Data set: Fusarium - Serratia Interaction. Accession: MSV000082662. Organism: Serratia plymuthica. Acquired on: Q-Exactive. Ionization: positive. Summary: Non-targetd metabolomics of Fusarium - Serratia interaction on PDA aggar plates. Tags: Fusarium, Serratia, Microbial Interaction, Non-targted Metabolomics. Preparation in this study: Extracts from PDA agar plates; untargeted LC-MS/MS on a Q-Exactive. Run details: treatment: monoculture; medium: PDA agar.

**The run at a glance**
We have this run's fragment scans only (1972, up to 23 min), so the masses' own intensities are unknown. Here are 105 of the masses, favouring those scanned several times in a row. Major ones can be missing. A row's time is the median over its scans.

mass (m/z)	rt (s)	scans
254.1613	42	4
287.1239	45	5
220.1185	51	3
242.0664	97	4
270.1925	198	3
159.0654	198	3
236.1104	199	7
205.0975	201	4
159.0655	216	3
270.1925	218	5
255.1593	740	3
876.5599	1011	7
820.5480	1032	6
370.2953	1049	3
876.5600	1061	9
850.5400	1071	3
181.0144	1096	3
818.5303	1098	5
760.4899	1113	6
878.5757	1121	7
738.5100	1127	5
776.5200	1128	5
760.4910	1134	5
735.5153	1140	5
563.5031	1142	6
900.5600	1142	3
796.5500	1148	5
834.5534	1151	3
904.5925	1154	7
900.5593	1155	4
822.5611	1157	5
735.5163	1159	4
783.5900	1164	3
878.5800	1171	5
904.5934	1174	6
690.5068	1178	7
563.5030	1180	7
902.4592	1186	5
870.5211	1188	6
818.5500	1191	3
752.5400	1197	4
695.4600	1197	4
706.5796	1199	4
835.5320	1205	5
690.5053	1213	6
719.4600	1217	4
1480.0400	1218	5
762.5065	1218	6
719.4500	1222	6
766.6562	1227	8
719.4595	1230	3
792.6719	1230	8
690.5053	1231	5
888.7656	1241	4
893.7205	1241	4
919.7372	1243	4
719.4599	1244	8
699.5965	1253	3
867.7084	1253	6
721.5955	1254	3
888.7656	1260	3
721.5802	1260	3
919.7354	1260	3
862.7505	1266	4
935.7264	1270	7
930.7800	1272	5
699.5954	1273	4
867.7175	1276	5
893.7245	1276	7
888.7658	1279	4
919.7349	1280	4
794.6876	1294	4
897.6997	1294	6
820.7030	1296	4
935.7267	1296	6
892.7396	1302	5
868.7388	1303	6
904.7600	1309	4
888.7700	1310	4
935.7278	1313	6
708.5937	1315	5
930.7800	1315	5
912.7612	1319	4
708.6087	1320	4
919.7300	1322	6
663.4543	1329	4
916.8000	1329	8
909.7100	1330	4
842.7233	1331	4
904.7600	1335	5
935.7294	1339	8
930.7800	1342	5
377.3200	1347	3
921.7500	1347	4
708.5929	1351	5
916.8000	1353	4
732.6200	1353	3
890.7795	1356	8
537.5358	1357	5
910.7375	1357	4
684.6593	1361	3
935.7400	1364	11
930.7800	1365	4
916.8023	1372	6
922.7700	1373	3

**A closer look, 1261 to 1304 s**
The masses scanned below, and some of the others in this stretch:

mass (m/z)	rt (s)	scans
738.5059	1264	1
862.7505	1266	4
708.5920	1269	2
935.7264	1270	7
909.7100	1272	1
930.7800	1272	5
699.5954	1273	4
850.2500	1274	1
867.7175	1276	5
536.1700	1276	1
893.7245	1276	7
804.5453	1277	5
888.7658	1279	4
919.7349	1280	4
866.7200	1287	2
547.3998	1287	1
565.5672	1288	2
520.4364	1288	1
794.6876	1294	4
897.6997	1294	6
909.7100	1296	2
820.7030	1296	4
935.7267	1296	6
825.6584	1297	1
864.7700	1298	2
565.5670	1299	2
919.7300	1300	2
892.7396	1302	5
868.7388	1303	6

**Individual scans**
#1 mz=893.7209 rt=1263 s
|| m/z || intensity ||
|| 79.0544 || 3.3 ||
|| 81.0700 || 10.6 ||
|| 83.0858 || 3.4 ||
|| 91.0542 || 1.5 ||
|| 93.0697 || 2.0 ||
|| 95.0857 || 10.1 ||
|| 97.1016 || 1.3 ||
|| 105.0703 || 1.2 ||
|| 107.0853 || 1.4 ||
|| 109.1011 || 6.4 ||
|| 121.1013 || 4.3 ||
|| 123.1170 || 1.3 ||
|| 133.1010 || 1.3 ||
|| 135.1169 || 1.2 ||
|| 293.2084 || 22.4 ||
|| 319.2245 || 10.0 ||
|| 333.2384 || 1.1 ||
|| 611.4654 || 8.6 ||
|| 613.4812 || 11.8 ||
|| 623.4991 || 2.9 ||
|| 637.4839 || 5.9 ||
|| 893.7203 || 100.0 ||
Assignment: Ion formula probably C55H98NaO7+.
Peaks: m/z 79.0544 C6H7+ | m/z 81.0700 C6H9+ | m/z 83.0858 C6H11+ | m/z 91.0542 C7H7+ | m/z 93.0697 C7H9+ | m/z 95.0857 C7H11+ | m/z 97.1016 C7H13+ | m/z 105.0703 C8H9+ | m/z 107.0853 C8H11+ | m/z 109.1011 C8H13+ | m/z 121.1013 C9H13+ | m/z 123.1170 C9H15+ | m/z 133.1010 C10H13+ | m/z 135.1169 C10H15+ | m/z 293.2084 C16H30NaO3+ | m/z 319.2245 C18H32NaO3+ | m/z 623.4991 C39H68NaO4+ | m/z 637.4839 C39H66NaO5+ | m/z 893.7203 C55H98NaO7+ precursor

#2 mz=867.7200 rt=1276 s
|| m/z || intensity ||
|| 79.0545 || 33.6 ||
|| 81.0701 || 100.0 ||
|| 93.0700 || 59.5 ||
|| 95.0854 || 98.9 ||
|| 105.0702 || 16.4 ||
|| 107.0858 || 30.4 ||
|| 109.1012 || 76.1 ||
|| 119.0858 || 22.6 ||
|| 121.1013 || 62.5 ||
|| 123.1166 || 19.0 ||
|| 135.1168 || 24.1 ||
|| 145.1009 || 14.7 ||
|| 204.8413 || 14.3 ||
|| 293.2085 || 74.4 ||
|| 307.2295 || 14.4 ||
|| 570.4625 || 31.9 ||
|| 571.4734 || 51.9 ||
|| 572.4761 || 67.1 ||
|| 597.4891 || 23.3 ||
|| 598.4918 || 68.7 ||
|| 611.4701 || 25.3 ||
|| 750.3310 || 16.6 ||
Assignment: By mass alone: 145.1009 C11H13+, 135.1168 C10H15+, 123.1166 C9H15+, 121.1013 C9H13+, 119.0858 C9H11+, 109.1012 C8H13+, 107.0858 C8H11+, 105.0702 C8H9+, 95.0854 C7H11+, 93.0700 C7H9+, 81.0701 C6H9+, 79.0545 C6H7+. Formula: undetermined. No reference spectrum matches.

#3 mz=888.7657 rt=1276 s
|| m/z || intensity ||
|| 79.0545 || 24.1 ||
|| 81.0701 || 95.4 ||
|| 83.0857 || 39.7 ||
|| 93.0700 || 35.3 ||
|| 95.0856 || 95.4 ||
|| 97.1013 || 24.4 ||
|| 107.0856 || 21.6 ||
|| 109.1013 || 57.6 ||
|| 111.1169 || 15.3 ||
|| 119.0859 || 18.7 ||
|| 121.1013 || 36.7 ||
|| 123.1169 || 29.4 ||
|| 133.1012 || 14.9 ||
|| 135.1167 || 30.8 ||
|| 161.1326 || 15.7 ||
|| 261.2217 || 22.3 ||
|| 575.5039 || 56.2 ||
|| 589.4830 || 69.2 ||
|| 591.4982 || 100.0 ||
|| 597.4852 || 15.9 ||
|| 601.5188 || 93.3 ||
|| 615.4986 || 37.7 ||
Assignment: Ion formula probably C55H102NO7+.
Peaks: m/z 79.0545 C6H7+ | m/z 81.0701 C6H9+ | m/z 83.0857 C6H11+ | m/z 93.0700 C7H9+ | m/z 95.0856 C7H11+ | m/z 97.1013 C7H13+ | m/z 107.0856 C8H11+ | m/z 109.1013 C8H13+ | m/z 111.1169 C8H15+ | m/z 119.0859 C9H11+ | m/z 121.1013 C9H13+ | m/z 123.1169 C9H15+ | m/z 133.1012 C10H13+ | m/z 135.1167 C10H15+ | m/z 161.1326 C12H17+ | m/z 261.2217 C18H29O+ | m/z 575.5039 C37H67O4+ | m/z 589.4830 C37H65O5+ | m/z 591.4982 C37H67O5+ | m/z 601.5188 C39H69O4+ | m/z 615.4986 C39H67O5+

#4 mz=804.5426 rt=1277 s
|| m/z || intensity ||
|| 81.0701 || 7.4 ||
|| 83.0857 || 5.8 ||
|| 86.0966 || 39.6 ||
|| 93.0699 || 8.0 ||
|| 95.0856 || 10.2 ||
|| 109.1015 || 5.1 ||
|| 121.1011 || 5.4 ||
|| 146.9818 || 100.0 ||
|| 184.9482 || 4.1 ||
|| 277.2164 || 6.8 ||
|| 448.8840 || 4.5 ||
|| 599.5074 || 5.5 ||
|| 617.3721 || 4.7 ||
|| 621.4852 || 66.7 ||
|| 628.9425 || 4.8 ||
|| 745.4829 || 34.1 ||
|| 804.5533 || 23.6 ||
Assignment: By mass alone: 121.1011 C9H13+, 109.1015 C8H13+, 95.0856 C7H11+, 93.0699 C7H9+, 86.0966 C5H12N+, 83.0857 C6H11+, 81.0701 C6H9+. Commonly read as 86.0966 (leucine or isoleucine immonium), though other structures fit. Formula: undetermined. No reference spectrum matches.

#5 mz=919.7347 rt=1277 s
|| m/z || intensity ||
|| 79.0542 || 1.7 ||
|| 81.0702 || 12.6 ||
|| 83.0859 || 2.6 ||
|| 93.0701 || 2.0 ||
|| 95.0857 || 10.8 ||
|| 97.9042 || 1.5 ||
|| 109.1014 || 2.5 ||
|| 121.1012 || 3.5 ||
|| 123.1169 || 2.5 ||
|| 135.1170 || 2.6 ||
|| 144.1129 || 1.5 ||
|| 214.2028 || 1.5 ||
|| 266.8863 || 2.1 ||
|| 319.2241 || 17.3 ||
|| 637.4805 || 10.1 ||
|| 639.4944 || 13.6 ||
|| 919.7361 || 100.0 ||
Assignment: Ion formula probably C57H100NaO7+.
Peaks: m/z 79.0542 C6H7+ | m/z 81.0702 C6H9+ | m/z 83.0859 C6H11+ | m/z 93.0701 C7H9+ | m/z 95.0857 C7H11+ | m/z 109.1014 C8H13+ | m/z 121.1012 C9H13+ | m/z 123.1169 C9H15+ | m/z 135.1170 C10H15+ | m/z 319.2241 C18H32NaO3+ | m/z 639.4944 C39H68NaO5+ | m/z 919.7361 C57H100NaO7+ precursor

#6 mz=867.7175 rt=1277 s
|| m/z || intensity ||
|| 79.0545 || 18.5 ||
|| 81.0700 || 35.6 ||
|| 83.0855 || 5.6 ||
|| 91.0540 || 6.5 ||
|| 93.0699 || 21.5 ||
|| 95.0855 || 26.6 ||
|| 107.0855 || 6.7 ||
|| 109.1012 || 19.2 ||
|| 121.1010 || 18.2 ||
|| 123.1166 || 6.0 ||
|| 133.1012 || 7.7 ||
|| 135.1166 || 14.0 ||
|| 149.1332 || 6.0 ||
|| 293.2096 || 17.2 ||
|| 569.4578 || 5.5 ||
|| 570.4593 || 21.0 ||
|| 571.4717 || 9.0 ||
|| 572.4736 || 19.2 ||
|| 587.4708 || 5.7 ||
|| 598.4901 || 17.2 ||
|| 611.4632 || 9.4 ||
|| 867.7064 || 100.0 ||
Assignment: By mass alone: 149.1332 C11H17+, 135.1166 C10H15+, 133.1012 C10H13+, 123.1166 C9H15+, 121.1010 C9H13+, 109.1012 C8H13+, 107.0855 C8H11+, 95.0855 C7H11+, 93.0699 C7H9+, 91.0540 C7H7+, 83.0855 C6H11+, 81.0700 C6H9+, 79.0545 C6H7+. Commonly read as 91.0540 (benzyl or tropylium), though other structures fit. Formula: undetermined. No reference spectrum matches.

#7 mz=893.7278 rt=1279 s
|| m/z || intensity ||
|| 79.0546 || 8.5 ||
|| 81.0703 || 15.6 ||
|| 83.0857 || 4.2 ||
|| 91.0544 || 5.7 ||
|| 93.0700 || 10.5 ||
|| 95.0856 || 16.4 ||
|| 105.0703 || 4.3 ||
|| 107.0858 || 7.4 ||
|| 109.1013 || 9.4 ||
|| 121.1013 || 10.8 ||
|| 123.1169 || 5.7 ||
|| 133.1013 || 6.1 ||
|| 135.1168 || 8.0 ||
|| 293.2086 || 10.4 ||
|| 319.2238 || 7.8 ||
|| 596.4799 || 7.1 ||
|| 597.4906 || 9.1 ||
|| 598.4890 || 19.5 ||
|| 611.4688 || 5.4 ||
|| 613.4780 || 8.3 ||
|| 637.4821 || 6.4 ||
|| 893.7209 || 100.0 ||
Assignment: By mass alone: 135.1168 C10H15+, 133.1013 C10H13+, 123.1169 C9H15+, 121.1013 C9H13+, 109.1013 C8H13+, 107.0858 C8H11+, 105.0703 C8H9+, 95.0856 C7H11+, 93.0700 C7H9+, 91.0544 C7H7+, 83.0857 C6H11+, 81.0703 C6H9+, 79.0546 C6H7+. Commonly read as 91.0544 (benzyl or tropylium), though other structures fit. Formula: undetermined. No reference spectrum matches.

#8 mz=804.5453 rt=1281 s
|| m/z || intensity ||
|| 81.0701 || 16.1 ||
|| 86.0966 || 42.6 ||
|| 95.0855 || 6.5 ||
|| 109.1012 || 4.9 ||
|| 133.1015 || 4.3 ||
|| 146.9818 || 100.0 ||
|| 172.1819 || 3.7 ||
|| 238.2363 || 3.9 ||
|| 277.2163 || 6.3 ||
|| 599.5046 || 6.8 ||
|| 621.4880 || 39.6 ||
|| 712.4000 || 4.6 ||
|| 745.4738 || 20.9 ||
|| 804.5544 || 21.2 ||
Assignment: Losses from the precursor: C3H9N to 745.4738. By mass alone: 95.0855 C7H11+, 86.0966 C5H12N+, 81.0701 C6H9+. Commonly read as 86.0966 (leucine or isoleucine immonium), though other structures fit. Formula: undetermined. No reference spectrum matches.

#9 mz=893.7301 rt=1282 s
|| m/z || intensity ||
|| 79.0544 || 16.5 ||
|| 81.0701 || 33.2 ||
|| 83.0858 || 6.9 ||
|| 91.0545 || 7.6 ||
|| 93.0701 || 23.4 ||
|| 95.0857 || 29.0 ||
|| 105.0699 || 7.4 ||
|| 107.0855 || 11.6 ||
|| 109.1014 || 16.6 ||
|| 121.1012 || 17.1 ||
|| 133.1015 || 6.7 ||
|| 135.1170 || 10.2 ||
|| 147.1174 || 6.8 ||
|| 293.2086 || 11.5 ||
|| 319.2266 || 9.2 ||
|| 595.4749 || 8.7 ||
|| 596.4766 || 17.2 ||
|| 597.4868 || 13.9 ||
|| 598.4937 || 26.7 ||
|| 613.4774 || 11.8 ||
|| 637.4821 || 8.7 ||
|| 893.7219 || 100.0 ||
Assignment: By mass alone: 147.1174 C11H15+, 135.1170 C10H15+, 133.1015 C10H13+, 121.1012 C9H13+, 109.1014 C8H13+, 107.0855 C8H11+, 105.0699 C8H9+, 95.0857 C7H11+, 93.0701 C7H9+, 91.0545 C7H7+, 83.0858 C6H11+, 81.0701 C6H9+, 79.0544 C6H7+. Commonly read as 91.0545 (benzyl or tropylium), though other structures fit. Formula: undetermined. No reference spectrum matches.

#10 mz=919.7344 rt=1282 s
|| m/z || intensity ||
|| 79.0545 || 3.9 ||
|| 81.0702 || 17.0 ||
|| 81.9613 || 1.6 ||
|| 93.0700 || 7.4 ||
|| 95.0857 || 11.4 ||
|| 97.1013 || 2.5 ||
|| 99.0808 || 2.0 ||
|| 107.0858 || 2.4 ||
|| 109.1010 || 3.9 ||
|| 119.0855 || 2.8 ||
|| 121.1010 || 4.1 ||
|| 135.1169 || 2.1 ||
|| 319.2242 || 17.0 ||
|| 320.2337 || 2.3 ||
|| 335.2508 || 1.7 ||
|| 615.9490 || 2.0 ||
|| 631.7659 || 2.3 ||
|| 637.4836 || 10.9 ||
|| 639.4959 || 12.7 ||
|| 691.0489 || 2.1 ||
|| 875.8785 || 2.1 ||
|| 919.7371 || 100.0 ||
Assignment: Ion formula probably C57H100NaO7+.
Peaks: m/z 79.0545 C6H7+ | m/z 81.0702 C6H9+ | m/z 93.0700 C7H9+ | m/z 95.0857 C7H11+ | m/z 97.1013 C7H13+ | m/z 99.0808 C6H11O+ | m/z 107.0858 C8H11+ | m/z 109.1010 C8H13+ | m/z 119.0855 C9H11+ | m/z 121.1010 C9H13+ | m/z 135.1169 C10H15+ | m/z 319.2242 C18H32NaO3+ | m/z 919.7371 C57H100NaO7+ precursor

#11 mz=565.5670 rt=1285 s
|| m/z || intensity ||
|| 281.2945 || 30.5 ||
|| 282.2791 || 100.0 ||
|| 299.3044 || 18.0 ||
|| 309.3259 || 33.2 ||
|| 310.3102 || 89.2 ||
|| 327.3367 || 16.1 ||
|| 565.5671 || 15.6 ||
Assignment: [M+H]+ of C36H72N2O2; a weak lead is N-[2-(hexadecanoylamino)ethyl]octadecanamide, CCCCCCCCCCCCCCCCCC(=O)NCCNC(=O)CCCCCCCCCCCCCCC or something close to it.
Peaks: m/z 281.2945 C18H37N2+ | m/z 282.2791 C18H36NO+ | m/z 299.3044 C18H39N2O+ | m/z 309.3259 C20H41N2+ | m/z 310.3102 C20H40NO+ | m/z 327.3367 C20H43N2O+ | m/z 565.5671 C36H73N2O2+ precursor
Candidates for C36H72N2O2 [M+H]+, with the chance of each: N-[2-(hexadecanoylamino)ethyl]octadecanamide, CCCCCCCCCCCCCCCCCC(=O)NCCNC(=O)CCCCCCCCCCCCCCC 0.43 | something else 0.57

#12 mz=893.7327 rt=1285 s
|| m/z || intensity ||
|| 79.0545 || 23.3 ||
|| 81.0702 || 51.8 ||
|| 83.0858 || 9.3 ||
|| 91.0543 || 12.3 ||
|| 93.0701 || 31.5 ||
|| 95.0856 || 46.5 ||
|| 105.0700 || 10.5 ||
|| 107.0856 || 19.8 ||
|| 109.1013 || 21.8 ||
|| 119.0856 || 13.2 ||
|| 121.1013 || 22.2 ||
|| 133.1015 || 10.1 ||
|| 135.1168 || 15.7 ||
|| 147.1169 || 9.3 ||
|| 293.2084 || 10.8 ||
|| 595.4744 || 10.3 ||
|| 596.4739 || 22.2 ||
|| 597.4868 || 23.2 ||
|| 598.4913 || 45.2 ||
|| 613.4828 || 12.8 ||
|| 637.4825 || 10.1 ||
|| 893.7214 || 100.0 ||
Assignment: Ion C56H97N2O6+; neutral C56H93NO6, RDBE 11; structure open.
Peaks: m/z 79.0545 C6H7+ | m/z 81.0702 C6H9+ | m/z 83.0858 C6H11+ | m/z 91.0543 C7H7+ | m/z 93.0701 C7H9+ | m/z 95.0856 C7H11+ | m/z 105.0700 C8H9+ | m/z 107.0856 C8H11+ | m/z 109.1013 C8H13+ | m/z 119.0856 C9H11+ | m/z 121.1013 C9H13+ | m/z 133.1015 C10H13+ | m/z 135.1168 C10H15+ | m/z 147.1169 C11H15+ | m/z 293.2084 C13H29N2O5+ | m/z 595.4744 C39H63O4+ | m/z 596.4739 C34H64N2O6+• | m/z 613.4828 C39H65O5+ | m/z 637.4825 C41H65O5+

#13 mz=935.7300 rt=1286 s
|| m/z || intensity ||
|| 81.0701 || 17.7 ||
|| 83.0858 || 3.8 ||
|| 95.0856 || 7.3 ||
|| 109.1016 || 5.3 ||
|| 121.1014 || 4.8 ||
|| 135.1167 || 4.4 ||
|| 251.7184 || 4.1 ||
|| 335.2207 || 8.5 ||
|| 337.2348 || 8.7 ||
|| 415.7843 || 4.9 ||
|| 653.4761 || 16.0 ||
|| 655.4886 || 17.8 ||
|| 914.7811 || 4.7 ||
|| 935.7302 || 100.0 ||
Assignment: Ion formula probably C57H100NaO8+.
Peaks: m/z 81.0701 C6H9+ | m/z 83.0858 C6H11+ | m/z 95.0856 C7H11+ | m/z 109.1016 C8H13+ | m/z 121.1014 C9H13+ | m/z 135.1167 C10H15+ | m/z 337.2348 C18H34NaO4+ | m/z 655.4886 C39H68NaO6+ | m/z 935.7302 C57H100NaO8+ precursor

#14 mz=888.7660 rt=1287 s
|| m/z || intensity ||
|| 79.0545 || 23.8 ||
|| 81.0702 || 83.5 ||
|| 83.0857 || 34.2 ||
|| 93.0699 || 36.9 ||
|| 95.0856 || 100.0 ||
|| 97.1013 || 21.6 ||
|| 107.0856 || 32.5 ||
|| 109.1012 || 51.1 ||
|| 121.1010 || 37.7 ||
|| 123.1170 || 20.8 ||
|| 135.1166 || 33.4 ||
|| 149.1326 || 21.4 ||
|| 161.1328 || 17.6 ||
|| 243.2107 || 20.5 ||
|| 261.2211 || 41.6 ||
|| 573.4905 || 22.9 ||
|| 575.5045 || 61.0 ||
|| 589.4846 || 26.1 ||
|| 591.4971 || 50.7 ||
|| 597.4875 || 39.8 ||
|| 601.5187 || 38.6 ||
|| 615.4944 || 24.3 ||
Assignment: Ion formula probably C55H102NO7+.
Peaks: m/z 79.0545 C6H7+ | m/z 81.0702 C6H9+ | m/z 83.0857 C6H11+ | m/z 93.0699 C7H9+ | m/z 95.0856 C7H11+ | m/z 97.1013 C7H13+ | m/z 107.0856 C8H11+ | m/z 109.1012 C8H13+ | m/z 121.1010 C9H13+ | m/z 123.1170 C9H15+ | m/z 135.1166 C10H15+ | m/z 149.1326 C11H17+ | m/z 161.1328 C12H17+ | m/z 243.2107 C18H27+ | m/z 261.2211 C18H29O+ | m/z 573.4905 C37H65O4+ | m/z 575.5045 C37H67O4+ | m/z 589.4846 C37H65O5+ | m/z 591.4971 C37H67O5+ | m/z 601.5187 C39H69O4+

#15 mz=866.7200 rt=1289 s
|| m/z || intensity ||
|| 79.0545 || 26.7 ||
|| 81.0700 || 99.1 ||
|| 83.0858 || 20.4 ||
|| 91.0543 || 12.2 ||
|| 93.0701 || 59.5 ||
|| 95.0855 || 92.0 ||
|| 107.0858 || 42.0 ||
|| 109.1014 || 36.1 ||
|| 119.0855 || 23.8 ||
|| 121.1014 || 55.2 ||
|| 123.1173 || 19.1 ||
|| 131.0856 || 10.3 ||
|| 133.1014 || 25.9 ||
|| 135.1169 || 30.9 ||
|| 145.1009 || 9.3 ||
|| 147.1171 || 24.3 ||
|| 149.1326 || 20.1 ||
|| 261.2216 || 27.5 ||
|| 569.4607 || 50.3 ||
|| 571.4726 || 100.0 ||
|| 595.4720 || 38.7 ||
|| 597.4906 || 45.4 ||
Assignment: [M+NH4]+ of TG 52:7, C55H92O6 (rule-based lipid annotation). Sum composition; the individual chains are not resolved.
Peaks: m/z 79.0545 C6H7+ | m/z 81.0700 C6H9+ | m/z 83.0858 C6H11+ | m/z 91.0543 C7H7+ | m/z 93.0701 C7H9+ | m/z 95.0855 C7H11+ | m/z 107.0858 C8H11+ | m/z 109.1014 C8H13+ | m/z 119.0855 C9H11+ | m/z 121.1014 C9H13+ | m/z 123.1173 C9H15+ | m/z 131.0856 C10H11+ | m/z 133.1014 C10H13+ | m/z 135.1169 C10H15+ | m/z 145.1009 C11H13+ | m/z 147.1171 C11H15+ | m/z 149.1326 C11H17+ | m/z 261.2216 C18H29O+ | m/z 571.4726 C37H63O4+ | m/z 595.4720 C39H63O4+ | m/z 597.4906 C39H65O4+

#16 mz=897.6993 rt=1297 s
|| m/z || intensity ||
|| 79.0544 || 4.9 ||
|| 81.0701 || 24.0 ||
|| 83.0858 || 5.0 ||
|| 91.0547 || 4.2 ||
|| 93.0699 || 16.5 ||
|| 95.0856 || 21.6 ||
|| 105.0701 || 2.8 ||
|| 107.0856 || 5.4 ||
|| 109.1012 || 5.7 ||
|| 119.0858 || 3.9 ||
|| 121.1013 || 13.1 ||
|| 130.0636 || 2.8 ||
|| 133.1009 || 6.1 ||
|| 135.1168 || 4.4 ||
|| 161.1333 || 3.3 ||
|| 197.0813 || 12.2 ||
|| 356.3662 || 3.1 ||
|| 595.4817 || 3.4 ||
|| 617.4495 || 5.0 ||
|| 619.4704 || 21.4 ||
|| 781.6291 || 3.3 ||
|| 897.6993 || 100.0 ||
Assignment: C57H94NaO6+; most likely C57H94O6 as [M+Na]+. No structure assigned.
Peaks: m/z 79.0544 C6H7+ | m/z 81.0701 C6H9+ | m/z 83.0858 C6H11+ | m/z 91.0547 C7H7+ | m/z 93.0699 C7H9+ | m/z 95.0856 C7H11+ | m/z 105.0701 C8H9+ | m/z 107.0856 C8H11+ | m/z 109.1012 C8H13+ | m/z 119.0858 C9H11+ | m/z 121.1013 C9H13+ | m/z 133.1009 C10H13+ | m/z 135.1168 C10H15+ | m/z 161.1333 C12H17+ | m/z 197.0813 C10H13O4+ | m/z 897.6993 C57H94NaO6+ precursor

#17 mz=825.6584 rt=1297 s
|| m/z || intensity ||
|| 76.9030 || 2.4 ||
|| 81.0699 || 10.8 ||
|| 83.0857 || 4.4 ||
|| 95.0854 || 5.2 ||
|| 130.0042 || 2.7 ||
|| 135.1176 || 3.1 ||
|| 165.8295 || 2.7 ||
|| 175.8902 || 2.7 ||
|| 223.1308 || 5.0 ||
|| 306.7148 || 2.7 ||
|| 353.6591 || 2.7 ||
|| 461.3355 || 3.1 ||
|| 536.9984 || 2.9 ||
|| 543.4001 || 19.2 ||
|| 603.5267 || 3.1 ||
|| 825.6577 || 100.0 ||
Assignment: By mass alone: 135.1176 C10H15+, 95.0854 C7H11+, 83.0857 C6H11+, 81.0699 C6H9+. Formula: undetermined. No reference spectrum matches.

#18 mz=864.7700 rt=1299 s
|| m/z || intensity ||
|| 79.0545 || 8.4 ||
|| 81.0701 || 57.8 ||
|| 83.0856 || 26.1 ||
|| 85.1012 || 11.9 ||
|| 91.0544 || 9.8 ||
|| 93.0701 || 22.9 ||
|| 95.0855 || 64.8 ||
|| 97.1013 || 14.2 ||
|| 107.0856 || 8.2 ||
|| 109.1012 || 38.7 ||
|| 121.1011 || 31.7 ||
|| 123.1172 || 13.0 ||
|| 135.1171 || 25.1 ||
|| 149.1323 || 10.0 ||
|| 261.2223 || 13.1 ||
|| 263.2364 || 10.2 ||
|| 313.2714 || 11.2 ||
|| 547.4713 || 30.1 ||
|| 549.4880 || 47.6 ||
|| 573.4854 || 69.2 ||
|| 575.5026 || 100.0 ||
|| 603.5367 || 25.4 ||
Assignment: Ion formula probably C53H102NO7+.
Peaks: m/z 79.0545 C6H7+ | m/z 81.0701 C6H9+ | m/z 83.0856 C6H11+ | m/z 85.1012 C6H13+ | m/z 91.0544 C7H7+ | m/z 93.0701 C7H9+ | m/z 95.0855 C7H11+ | m/z 97.1013 C7H13+ | m/z 107.0856 C8H11+ | m/z 109.1012 C8H13+ | m/z 121.1011 C9H13+ | m/z 123.1172 C9H15+ | m/z 135.1171 C10H15+ | m/z 149.1323 C11H17+ | m/z 261.2223 C18H29O+ | m/z 263.2364 C18H31O+ | m/z 547.4713 C35H63O4+ | m/z 549.4880 C35H65O4+ | m/z 575.5026 C37H67O4+ | m/z 603.5367 C39H71O4+

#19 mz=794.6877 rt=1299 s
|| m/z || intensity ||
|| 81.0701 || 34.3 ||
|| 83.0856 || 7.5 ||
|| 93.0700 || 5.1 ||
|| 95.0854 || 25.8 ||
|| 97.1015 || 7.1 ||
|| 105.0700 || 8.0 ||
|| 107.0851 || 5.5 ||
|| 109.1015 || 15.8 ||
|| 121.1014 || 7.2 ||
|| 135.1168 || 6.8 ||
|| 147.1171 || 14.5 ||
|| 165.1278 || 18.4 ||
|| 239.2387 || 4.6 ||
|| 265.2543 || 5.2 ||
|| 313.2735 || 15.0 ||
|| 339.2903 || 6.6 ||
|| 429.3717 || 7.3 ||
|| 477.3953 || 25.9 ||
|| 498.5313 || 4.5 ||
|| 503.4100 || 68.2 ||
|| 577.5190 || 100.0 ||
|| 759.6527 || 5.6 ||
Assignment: By mass alone: 165.1278 C11H17O+, 147.1171 C11H15+, 135.1168 C10H15+, 121.1014 C9H13+, 109.1015 C8H13+, 107.0851 C8H11+, 105.0700 C8H9+, 97.1015 C7H13+, 95.0854 C7H11+, 93.0700 C7H9+, 83.0856 C6H11+, 81.0701 C6H9+. Formula: undetermined. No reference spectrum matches.

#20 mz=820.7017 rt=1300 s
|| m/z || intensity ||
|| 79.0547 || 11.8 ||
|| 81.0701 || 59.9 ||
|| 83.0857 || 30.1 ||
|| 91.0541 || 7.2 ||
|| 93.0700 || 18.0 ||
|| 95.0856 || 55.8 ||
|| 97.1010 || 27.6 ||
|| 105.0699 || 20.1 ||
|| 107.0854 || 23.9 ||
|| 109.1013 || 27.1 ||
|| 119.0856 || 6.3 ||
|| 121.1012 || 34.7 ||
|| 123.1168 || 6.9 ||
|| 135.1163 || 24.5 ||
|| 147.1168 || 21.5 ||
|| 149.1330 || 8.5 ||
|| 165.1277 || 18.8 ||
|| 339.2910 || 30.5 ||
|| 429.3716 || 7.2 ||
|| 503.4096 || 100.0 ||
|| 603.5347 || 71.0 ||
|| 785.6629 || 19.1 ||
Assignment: Losses from the precursor: H2O + NH3 to 785.6629. By mass alone: 165.1277 C11H17O+, 149.1330 C11H17+, 147.1168 C11H15+, 135.1163 C10H15+, 123.1168 C9H15+, 121.1012 C9H13+, 119.0856 C9H11+, 109.1013 C8H13+, 107.0854 C8H11+, 105.0699 C8H9+, 97.1010 C7H13+, 95.0856 C7H11+, 93.0700 C7H9+, 91.0541 C7H7+, 83.0857 C6H11+, 81.0701 C6H9+, 79.0547 C6H7+. Formula: undetermined. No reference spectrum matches.

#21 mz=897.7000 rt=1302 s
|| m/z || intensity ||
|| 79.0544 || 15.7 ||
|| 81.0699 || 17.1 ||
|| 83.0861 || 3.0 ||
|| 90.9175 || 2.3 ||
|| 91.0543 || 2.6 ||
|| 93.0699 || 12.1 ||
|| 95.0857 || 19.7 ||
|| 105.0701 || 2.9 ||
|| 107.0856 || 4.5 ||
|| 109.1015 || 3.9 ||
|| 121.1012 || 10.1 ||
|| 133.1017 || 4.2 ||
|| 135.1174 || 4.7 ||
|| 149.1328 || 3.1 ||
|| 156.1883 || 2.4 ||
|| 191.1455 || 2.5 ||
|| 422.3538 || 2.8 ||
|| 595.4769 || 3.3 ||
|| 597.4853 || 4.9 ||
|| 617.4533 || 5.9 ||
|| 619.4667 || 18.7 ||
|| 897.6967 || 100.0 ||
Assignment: C57H94NaO6+; most likely C57H94O6 as [M+Na]+. No structure assigned.
Peaks: m/z 79.0544 C6H7+ | m/z 81.0699 C6H9+ | m/z 83.0861 C6H11+ | m/z 91.0543 C7H7+ | m/z 93.0699 C7H9+ | m/z 95.0857 C7H11+ | m/z 105.0701 C8H9+ | m/z 107.0856 C8H11+ | m/z 109.1015 C8H13+ | m/z 121.1012 C9H13+ | m/z 133.1017 C10H13+ | m/z 135.1174 C10H15+ | m/z 149.1328 C11H17+ | m/z 617.4533 C39H62NaO4+ | m/z 897.6967 C57H94NaO6+ precursor

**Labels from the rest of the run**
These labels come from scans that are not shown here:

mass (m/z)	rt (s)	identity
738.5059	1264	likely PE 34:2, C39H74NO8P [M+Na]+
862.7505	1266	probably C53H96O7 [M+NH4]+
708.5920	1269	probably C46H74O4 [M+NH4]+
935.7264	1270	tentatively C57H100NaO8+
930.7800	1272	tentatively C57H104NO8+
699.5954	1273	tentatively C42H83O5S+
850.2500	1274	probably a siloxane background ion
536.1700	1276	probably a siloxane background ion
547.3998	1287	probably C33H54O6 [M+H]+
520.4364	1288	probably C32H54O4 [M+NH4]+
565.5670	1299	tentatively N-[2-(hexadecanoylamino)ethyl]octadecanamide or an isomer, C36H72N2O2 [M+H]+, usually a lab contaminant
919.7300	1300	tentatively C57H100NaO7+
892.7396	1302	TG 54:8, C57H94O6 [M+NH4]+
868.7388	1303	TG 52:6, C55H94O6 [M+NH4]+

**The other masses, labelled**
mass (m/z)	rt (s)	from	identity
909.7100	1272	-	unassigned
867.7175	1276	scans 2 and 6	unassigned
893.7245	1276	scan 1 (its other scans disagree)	tentatively C55H98NaO7+
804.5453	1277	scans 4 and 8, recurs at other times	unassigned (perhaps background, or a peak's tail)
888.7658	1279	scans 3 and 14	tentatively C55H102NO7+
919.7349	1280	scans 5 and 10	tentatively C57H100NaO7+
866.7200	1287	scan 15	TG 52:7, C55H92O6 [M+NH4]+
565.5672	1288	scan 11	tentatively N-[2-(hexadecanoylamino)ethyl]octadecanamide or an isomer, C36H72N2O2 [M+H]+, usually a lab contaminant
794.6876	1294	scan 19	unassigned
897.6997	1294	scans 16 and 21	probably C57H94O6 [M+Na]+
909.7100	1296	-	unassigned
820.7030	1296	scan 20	unassigned
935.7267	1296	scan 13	tentatively C57H100NaO8+
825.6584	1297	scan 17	unassigned
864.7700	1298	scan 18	tentatively C53H102NO7+